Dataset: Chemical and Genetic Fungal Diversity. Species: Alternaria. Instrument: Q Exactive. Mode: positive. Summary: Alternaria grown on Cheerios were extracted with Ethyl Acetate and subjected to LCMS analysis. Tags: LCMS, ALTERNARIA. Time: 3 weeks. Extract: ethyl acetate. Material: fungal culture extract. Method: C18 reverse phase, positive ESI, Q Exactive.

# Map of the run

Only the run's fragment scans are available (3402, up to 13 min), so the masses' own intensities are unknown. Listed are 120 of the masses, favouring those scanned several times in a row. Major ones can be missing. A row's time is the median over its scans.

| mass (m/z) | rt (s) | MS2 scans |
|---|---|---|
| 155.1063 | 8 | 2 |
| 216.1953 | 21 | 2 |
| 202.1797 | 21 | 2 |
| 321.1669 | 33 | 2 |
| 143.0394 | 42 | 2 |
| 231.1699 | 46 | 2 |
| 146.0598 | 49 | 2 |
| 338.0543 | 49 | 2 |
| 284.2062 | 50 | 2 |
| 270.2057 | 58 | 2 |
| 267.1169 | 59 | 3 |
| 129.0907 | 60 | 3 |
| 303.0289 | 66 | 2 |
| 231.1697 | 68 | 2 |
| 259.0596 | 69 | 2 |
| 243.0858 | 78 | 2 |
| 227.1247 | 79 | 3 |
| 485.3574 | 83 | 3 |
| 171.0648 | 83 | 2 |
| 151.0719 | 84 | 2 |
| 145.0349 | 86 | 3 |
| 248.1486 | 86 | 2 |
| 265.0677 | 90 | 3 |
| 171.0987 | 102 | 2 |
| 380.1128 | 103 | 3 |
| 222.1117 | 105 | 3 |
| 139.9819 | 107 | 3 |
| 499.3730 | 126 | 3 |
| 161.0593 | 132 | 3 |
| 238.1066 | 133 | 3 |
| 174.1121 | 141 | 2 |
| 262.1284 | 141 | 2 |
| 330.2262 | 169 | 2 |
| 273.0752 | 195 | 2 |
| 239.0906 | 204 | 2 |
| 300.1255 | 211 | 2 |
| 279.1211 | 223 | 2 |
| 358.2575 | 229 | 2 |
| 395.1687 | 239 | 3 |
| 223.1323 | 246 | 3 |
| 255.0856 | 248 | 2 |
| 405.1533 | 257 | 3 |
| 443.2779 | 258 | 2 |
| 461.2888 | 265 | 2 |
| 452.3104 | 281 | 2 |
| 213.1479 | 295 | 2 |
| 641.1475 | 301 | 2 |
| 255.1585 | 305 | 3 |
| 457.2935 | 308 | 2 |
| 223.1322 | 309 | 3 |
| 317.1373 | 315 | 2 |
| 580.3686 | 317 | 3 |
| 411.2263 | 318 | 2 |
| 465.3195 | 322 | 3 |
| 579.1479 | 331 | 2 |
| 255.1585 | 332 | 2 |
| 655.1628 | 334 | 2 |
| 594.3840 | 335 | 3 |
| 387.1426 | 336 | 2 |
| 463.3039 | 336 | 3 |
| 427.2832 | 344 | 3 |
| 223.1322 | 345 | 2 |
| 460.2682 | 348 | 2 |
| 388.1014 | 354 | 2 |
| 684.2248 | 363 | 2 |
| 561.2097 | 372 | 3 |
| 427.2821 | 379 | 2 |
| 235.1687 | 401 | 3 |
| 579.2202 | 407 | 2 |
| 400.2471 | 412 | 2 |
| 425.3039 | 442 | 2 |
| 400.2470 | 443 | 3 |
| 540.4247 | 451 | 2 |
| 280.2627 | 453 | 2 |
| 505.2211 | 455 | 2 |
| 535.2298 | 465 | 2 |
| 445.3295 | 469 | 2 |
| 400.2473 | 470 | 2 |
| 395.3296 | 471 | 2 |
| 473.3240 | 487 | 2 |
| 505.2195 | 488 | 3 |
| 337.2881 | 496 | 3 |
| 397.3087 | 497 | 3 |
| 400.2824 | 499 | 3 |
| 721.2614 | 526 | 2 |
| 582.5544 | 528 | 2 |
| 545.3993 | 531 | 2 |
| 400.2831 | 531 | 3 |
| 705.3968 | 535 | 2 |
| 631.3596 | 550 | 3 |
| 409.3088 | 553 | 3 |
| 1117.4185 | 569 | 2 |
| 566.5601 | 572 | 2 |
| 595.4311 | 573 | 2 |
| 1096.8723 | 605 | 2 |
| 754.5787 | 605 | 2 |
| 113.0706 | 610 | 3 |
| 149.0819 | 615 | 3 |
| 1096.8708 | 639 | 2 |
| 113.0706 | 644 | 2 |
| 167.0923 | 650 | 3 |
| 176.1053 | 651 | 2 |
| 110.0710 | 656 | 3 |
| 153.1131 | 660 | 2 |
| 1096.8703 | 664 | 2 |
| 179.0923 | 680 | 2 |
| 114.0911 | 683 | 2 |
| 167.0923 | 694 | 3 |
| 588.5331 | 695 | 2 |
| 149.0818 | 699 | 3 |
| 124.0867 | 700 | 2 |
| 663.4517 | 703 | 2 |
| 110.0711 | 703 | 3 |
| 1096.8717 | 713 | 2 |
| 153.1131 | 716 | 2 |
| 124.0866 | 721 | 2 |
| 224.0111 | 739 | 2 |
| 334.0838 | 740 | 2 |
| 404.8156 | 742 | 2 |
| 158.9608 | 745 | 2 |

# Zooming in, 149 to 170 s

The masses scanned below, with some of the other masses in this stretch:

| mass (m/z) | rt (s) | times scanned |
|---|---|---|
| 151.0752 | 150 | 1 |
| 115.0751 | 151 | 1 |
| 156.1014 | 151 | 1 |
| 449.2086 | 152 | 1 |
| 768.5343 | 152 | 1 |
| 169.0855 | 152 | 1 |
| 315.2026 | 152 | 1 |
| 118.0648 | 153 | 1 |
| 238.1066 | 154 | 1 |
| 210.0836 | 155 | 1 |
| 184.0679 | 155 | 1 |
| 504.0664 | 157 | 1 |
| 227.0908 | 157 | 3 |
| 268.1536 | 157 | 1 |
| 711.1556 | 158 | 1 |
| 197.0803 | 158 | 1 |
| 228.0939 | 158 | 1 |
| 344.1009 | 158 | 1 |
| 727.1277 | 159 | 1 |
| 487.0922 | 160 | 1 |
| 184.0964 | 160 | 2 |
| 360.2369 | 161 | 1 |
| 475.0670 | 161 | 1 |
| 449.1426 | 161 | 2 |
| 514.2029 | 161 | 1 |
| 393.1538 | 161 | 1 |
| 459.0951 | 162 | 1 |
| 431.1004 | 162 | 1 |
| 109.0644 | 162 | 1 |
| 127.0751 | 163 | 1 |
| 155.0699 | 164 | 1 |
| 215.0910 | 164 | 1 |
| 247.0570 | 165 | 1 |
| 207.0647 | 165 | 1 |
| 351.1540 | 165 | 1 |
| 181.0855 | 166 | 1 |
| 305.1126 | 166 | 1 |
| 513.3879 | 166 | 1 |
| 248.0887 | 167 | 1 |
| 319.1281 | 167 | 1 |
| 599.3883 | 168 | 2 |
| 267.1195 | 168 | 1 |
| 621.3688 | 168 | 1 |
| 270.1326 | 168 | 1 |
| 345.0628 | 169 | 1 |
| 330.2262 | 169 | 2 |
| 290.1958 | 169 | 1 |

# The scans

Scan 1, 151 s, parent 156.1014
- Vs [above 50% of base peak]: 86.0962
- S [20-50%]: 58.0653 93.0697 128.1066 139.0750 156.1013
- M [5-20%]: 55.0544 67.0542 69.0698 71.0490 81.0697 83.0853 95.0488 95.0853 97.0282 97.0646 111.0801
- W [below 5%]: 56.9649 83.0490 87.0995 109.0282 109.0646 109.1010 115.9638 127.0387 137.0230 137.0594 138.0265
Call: The ion is C8H14NO2+. Confidence 1.00.
Peak formulas, by exact mass: 55.0544 C4H7+ (C4H7NO2 lost) | 67.0542 C5H7+ (C3H7NO2 lost) | 69.0698 C5H9+ (C3H5NO2 lost) | 71.0490 C4H7O+ (C4H7NO lost) | 81.0697 C6H9+ (C2H5NO2 lost) | 83.0490 C5H7O+ (C3H7NO lost) | 83.0853 C6H11+ (C2H3NO2 lost) | 93.0697 C7H9+ (CH5NO2 lost) | 95.0488 C6H7O+ (C2H7NO lost) | 95.0853 C7H11+ (CH3NO2 lost) | 97.0282 C5H5O2+ (C3H9N lost) | 97.0646 C6H9O+ (C2H5NO lost) | 109.0646 C7H9O+ (CH5NO lost) | 111.0801 C7H11O+ (CH3NO lost) | 139.0750 C8H11O2+ (NH3 lost) | 156.1013 C8H14NO2+ (precursor)

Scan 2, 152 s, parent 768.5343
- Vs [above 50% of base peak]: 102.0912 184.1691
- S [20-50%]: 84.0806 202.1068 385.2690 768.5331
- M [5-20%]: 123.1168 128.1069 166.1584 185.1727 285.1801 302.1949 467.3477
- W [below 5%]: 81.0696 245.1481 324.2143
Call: By mass alone: 166.1584 C11H20N+, 128.1069 C7H14NO+, 123.1168 C9H15+, 102.0912 C5H12NO+, 84.0806 C5H10N+.

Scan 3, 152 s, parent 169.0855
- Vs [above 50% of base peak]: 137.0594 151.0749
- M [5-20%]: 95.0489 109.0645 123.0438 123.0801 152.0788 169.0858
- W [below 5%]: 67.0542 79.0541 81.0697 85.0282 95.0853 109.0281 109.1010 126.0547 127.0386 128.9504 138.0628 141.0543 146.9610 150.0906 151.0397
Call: Likely formula C9H12O3 ([M+H]+, ion C9H13O3+). Confidence 0.91.
Peak formulas, by exact mass: 81.0697 C6H9+ (C3H4O3 lost) | 85.0282 C4H5O2+ (C5H8O lost) | 95.0489 C6H7O+ (C3H6O2 lost) | 109.0645 C7H9O+ (C2H4O2 lost) | 123.0438 C7H7O2+ (C2H6O lost) | 123.0801 C8H11O+ (CH2O2 lost) | 137.0594 C8H9O2+ (CH4O lost) | 151.0749 C9H11O2+ (H2O lost) | 169.0858 C9H13O3+ (precursor)
Possible structures for C9H12O3 [M+H]+ (probability): 5-acetyl-2,6-dimethyl-2,3-dihydropyran-4-one, CC(=O)C1=C(C)OC(C)CC1=O (20%) | 2-acetyl-3-hydroxy-5-methylcyclohex-2-en-1-one, CC(=O)C1=C(O)CC(C)CC1=O (12%) | none of these (68%)

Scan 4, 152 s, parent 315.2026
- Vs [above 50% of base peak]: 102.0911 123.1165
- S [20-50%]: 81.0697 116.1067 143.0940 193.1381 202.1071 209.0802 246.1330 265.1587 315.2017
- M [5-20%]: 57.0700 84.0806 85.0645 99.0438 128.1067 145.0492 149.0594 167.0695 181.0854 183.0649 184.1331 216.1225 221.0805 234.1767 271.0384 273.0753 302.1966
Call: By mass alone: 128.1067 C7H14NO+, 123.1165 C9H15+, 116.1067 C6H14NO+, 102.0911 C5H12NO+, 99.0438 C5H7O2+, 85.0645 C5H9O+, 84.0806 C5H10N+, 81.0697 C6H9+, 57.0700 C4H9+.

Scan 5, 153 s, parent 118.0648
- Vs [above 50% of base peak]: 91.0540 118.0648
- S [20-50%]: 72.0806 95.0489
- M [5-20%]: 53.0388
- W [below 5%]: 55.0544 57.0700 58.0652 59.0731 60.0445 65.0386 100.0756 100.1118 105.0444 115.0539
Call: The ion is C8H8N+. Confidence 1.00.
Peak formulas, by exact mass: 53.0388 C4H5+ (C4H3N lost) | 65.0386 C5H5+ (C3H3N lost) | 91.0540 C7H7+ (HCN lost) | 118.0648 C8H8N+ (precursor)

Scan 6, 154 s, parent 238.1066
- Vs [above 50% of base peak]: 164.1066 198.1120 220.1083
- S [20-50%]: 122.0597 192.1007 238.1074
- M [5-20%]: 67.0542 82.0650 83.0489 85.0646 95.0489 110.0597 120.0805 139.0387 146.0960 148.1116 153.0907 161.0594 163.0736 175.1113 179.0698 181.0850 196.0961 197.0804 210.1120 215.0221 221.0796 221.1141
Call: The ion is C12H16NO4+. Confidence 0.99.
Peak formulas, by exact mass: 67.0542 C5H7+ (C7H9NO4 lost) | 82.0650 C5H8N+ (C7H8O4 lost) | 83.0489 C5H7O+ (C7H9NO3 lost) | 85.0646 C5H9O+ (C7H7NO3 lost) | 95.0489 C6H7O+ (C6H9NO3 lost) | 110.0597 C6H8NO+ (C6H8O3 lost) | 120.0805 C8H10N+ (C4H6O4 lost) | 122.0597 C7H8NO+ (C5H8O3 lost) | 139.0387 C7H7O3+ (C5H9NO lost) | 146.0960 C10H12N+ (C2H4O4 lost) | 148.1116 C10H14N+ (C2H2O4 lost) | 153.0907 C9H13O2+ (C3H3NO2 lost) | 161.0594 C10H9O2+ (C2H7NO2 lost) | 164.1066 C10H14NO+ (C2H2O3 lost) | 179.0698 C10H11O3+ (C2H5NO lost) | 181.0850 C10H13O3+ (C2H3NO lost) | 192.1007 C11H14NO2+ (CH2O2 lost) | 196.0961 C10H14NO3+ (C2H2O lost) | 197.0804 C10H13O4+ (C2H3N lost) | 210.1120 C11H16NO3+ (CO lost) | 221.0796 C12H13O4+ (NH3 lost) | 238.1074 C12H16NO4+ (precursor)

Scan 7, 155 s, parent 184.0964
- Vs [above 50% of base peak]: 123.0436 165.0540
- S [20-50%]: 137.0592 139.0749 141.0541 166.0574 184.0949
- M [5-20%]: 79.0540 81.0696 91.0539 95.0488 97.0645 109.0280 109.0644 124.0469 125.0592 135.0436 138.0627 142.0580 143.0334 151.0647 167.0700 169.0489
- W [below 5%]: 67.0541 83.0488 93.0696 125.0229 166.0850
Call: Likely formula C9H10O3 ([M+NH4]+, ion C9H14NO3+). Confidence 0.89.
Peak formulas, by exact mass: 67.0541 C5H7+ (C4H7NO3 lost) | 79.0540 C6H7+ (C3H7NO3 lost) | 81.0696 C6H9+ (C3H5NO3 lost) | 83.0488 C5H7O+ (C4H7NO2 lost) | 91.0539 C7H7+ (C2H7NO3 lost) | 93.0696 C7H9+ (C2H5NO3 lost) | 95.0488 C6H7O+ (C3H7NO2 lost) | 97.0645 C6H9O+ (C3H5NO2 lost) | 109.0280 C6H5O2+ (C3H9NO lost) | 109.0644 C7H9O+ (C2H5NO2 lost) | 123.0436 C7H7O2+ (C2H7NO lost) | 125.0229 C6H5O3+ (C3H9N lost) | 125.0592 C7H9O2+ (C2H5NO lost) | 135.0436 C8H7O2+ | 137.0592 C8H9O2+ (CH5NO lost) | 139.0749 C8H11O2+ (CH3NO lost) | 141.0541 C7H9O3+ (C2H5N lost) | 166.0850 C9H12NO2+ (H2O lost) | 167.0700 C9H11O3+ (NH3 lost) | 184.0949 C9H14NO3+ (precursor)

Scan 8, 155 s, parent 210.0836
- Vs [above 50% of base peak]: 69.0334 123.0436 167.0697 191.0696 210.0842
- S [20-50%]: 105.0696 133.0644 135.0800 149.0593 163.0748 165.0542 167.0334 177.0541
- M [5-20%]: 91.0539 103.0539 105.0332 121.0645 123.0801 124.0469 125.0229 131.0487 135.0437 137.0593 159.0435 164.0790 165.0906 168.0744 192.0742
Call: Likely formula C11H12O4 ([M+H]+, ion C11H13O4+). The selected precursor is its M+1 isotope peak. Confidence 0.86.

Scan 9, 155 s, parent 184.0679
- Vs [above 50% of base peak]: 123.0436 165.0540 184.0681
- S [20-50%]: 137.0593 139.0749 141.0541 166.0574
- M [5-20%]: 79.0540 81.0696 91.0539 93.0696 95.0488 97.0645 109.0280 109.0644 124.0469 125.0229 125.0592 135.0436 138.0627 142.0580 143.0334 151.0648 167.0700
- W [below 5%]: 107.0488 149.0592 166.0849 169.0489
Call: By mass alone: 109.0644 C7H9O+.

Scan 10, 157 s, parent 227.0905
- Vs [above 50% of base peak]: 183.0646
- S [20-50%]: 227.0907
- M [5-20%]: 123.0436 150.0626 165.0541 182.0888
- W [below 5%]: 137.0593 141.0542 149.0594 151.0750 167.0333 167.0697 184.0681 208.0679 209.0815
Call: The ion is C11H15O5+. Confidence 1.00.
Peak formulas, by exact mass: 123.0436 C7H7O2+ (C4H8O3 lost) | 141.0542 C7H9O3+ (C4H6O2 lost) | 165.0541 C9H9O3+ (C2H6O2 lost) | 167.0333 C8H7O4+ (C3H8O lost) | 183.0646 C9H11O4+ (C2H4O lost) | 227.0907 C11H15O5+ (precursor)

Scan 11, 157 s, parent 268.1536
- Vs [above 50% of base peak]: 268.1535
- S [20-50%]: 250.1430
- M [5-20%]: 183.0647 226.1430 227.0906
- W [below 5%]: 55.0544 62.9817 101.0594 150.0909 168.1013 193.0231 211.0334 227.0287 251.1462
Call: Ion formula probably C14H22NO4+. Confidence 0.81.
Peak formulas, by exact mass: 101.0594 C5H9O2+ (C9H13NO2 lost) | 150.0909 C9H12NO+ (C5H10O3 lost) | 183.0647 C9H11O4+ (C5H11N lost) | 226.1430 C12H20NO3+ (C2H2O lost) | 250.1430 C14H20NO3+ (H2O lost) | 268.1535 C14H22NO4+ (precursor)

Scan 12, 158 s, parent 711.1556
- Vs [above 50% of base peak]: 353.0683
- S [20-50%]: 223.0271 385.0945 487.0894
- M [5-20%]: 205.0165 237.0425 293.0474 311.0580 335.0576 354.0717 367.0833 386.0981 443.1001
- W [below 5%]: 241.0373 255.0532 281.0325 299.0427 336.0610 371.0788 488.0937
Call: Ranked ion formulas (unconfirmed): C31H35O17S+ 0.09.

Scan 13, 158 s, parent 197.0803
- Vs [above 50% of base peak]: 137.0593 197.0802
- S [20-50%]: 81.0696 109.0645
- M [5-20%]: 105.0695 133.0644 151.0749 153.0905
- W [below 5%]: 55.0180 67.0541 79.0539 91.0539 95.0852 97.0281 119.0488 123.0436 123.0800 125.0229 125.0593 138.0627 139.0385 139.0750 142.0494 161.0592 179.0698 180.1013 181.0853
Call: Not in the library, but it fragments like Terrein (CCCC1CC(=O)C(=O)C1=O) offset by +42.0106 = +C2H2O. 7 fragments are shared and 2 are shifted. That gives C10H12O4 ([M+H]+). The scaffold is a hypothesis.
Peak formulas, by exact mass: 79.0539 C6H7+ (C4H6O4 lost) | 81.0696 C6H9+ (C4H4O4 lost) | 91.0539 C7H7+ (C3H6O4 lost) | 109.0645 C7H9O+ (C3H4O3 lost) | 119.0488 C8H7O+ (C2H6O3 lost) | 123.0800 C8H11O+ (C2H2O3 lost) | 133.0644 C9H9O+ (CH2O2 + H2O lost) | 137.0593 C8H9O2+ (C2H4O2 lost) | 151.0749 C9H11O2+ (CH2O2 lost) | 161.0592 C10H9O2+ (2 H2O lost) | 179.0698 C10H11O3+ (H2O lost) | 197.0802 C10H13O4+ (precursor)

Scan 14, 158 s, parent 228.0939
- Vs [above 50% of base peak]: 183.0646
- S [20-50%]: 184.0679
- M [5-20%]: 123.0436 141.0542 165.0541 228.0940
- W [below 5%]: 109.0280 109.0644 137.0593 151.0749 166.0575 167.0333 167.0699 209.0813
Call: Likely formula C11H14O5 ([M+H]+, ion C11H15O5+). The selected precursor is its M+1 isotope peak. Confidence 0.92.

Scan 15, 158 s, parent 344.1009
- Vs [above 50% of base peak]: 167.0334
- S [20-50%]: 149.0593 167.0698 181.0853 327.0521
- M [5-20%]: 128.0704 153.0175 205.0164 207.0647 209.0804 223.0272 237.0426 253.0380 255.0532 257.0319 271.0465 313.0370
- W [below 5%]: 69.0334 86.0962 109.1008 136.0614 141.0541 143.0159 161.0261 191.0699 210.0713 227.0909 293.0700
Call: By mass alone: 128.0704 C6H10NO2+.

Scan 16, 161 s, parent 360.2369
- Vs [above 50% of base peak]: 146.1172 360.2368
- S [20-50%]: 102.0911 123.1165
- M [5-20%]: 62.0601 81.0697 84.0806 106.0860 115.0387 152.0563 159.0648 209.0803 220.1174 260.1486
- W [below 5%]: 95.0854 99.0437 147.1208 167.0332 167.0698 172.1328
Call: Likely formula C18H33NO6 ([M+H]+, ion C18H34NO6+). Confidence 0.97.
Peak formulas, by exact mass: 62.0601 C2H8NO+ | 81.0697 C6H9+ | 84.0806 C5H10N+ | 102.0911 C5H12NO+ | 106.0860 C4H12NO2+ | 115.0387 C5H7O3+ | 123.1165 C9H15+ | 146.1172 C7H16NO2+ | 159.0648 C7H11O4+ | 172.1328 C9H18NO2+ (C9H16O4 lost) | 220.1174 C9H18NO5+ (C9H16O lost) | 260.1486 C12H22NO5+ (C6H12O lost) | 360.2368 C18H34NO6+ (precursor)
Possible structures for C18H33NO6 [M+H]+ (probability): COC(=O)CCC(=O)OC1CC(C)(C)N(OCC(C)(C)O)C(C)(C)C1 (4%) | CC(C)(O)CON1C(C)(C)CC(OC(=O)CCCC(=O)O)CC1(C)C (3%) | CC1(C)CC(O)CC(C)(C)N1CCOCCOC(=O)CCCC(=O)O (in silico) (3%) | none of these (90%)

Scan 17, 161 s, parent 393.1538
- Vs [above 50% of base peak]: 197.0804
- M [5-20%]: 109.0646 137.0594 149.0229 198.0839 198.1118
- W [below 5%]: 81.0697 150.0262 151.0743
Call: Appears at about the same time as scan 13, and together they fit one molecule, C10H12O4, as [M+H]+ there and [2M+H]+ here. The ion is then C20H25O8+.
Peak formulas, by exact mass: 81.0697 C6H9+ | 109.0646 C7H9O+ | 137.0594 C8H9O2+ | 149.0229 C8H5O3+ | 197.0804 C10H13O4+ (C10H12O4 lost)

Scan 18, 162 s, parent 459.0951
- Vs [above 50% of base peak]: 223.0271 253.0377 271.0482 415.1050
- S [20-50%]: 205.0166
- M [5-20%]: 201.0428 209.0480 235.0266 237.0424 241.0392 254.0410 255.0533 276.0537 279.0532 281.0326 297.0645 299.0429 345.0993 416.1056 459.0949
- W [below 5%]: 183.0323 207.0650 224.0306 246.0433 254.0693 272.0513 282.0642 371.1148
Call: Ranked ion formulas (unconfirmed): C20H19N4O7S+ 0.21. Precursor loses CO2 to 415.1050.

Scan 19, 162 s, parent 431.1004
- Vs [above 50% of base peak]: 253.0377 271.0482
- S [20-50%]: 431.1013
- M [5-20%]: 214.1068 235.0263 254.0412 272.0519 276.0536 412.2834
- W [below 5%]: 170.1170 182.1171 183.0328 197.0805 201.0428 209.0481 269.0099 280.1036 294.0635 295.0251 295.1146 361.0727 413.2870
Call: Ranked ion formulas (unconfirmed): C19H19N4O6S+ 0.44.

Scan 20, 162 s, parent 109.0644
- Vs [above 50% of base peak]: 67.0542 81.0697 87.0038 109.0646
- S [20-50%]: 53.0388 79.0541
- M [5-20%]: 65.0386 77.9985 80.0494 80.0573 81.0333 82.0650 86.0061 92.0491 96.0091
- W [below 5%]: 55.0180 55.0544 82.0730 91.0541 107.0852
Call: Likely formula C7H8O ([M+H]+, ion C7H9O+). Confidence 0.94.
Peak formulas, by exact mass: 53.0388 C4H5+ (C3H4O lost) | 65.0386 C5H5+ (C2H4O lost) | 67.0542 C5H7+ (C2H2O lost) | 79.0541 C6H7+ (CH2O lost) | 81.0333 C5H5O+ (C2H4 lost) | 81.0697 C6H9+ (CO lost) | 109.0646 C7H9O+ (precursor)
Possible structures for C7H8O [M+H]+ (probability): 2-Allylfuran, C=CCc1ccco1 (6%) | 3-prop-2-enylfuran, C=CCc1ccoc1 (4%) | none of these (90%)

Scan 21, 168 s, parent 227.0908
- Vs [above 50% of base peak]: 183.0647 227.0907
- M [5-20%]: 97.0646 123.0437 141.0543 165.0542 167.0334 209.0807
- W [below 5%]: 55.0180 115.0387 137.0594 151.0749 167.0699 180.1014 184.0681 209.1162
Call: The ion is C11H15O5+. Confidence 1.00.
Peak formulas, by exact mass: 97.0646 C6H9O+ (C5H6O4 lost) | 123.0437 C7H7O2+ (C4H8O3 lost) | 141.0543 C7H9O3+ (C4H6O2 lost) | 165.0542 C9H9O3+ (C2H6O2 lost) | 167.0334 C8H7O4+ (C3H8O lost) | 167.0699 C9H11O3+ (C2H4O2 lost) | 183.0647 C9H11O4+ (C2H4O lost) | 209.0807 C11H13O4+ (H2O lost) | 227.0907 C11H15O5+ (precursor)

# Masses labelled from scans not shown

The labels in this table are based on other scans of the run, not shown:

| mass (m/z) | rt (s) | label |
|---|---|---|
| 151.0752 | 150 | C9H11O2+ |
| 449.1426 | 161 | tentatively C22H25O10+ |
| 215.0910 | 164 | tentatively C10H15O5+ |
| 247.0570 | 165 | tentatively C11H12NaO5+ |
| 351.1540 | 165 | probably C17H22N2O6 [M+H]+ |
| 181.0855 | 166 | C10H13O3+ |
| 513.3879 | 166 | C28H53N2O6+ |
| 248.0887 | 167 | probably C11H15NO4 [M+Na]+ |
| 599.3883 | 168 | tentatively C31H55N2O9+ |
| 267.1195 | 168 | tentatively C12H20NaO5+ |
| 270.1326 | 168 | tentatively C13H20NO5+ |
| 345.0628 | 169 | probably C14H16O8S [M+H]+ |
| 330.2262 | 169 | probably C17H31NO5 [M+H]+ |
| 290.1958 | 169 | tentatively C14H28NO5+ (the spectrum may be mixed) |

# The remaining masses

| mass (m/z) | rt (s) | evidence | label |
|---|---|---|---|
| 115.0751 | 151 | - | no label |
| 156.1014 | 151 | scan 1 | C8H14NO2+ |
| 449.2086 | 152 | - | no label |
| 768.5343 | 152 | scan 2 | no label |
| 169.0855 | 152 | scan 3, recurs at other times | probably C9H12O3 [M+H]+ (perhaps background, or a peak's tail) |
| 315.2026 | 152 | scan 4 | no label |
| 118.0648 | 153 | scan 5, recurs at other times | C8H8N+ (perhaps background, or a peak's tail) |
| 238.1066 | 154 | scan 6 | C12H16NO4+ |
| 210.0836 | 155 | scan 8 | perhaps an isotope peak of C11H13O4+ |
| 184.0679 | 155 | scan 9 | no label |
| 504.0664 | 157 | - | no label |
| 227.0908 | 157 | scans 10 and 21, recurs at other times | C11H15O5+ (perhaps background, or a peak's tail) |
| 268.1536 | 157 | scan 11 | tentatively C14H22NO4+ |
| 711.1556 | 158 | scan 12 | no label |
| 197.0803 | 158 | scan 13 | probably C10H12O4 [M+H]+ |
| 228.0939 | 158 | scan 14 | perhaps an isotope peak of C11H15O5+ |
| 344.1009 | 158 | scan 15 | no label |
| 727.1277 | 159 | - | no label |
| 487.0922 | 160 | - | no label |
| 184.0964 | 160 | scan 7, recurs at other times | probably C9H10O3 [M+NH4]+ (perhaps background, or a peak's tail) |
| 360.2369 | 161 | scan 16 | probably C18H33NO6 [M+H]+ |
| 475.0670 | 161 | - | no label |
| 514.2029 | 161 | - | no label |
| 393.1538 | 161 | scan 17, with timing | probably [2M+H]+ of the molecule that gives 197.0803 (C10H12O4) |
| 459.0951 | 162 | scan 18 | no label |
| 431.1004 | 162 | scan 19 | no label |
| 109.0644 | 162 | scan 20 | probably C7H8O [M+H]+ |
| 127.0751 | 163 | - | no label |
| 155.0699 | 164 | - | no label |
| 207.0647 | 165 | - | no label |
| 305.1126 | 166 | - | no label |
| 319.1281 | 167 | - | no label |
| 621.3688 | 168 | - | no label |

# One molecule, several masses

- At 158 s, 2 masses probably come from one molecule, C10H12O4: 197.0803 [M+H]+ and 393.1538 [2M+H]+.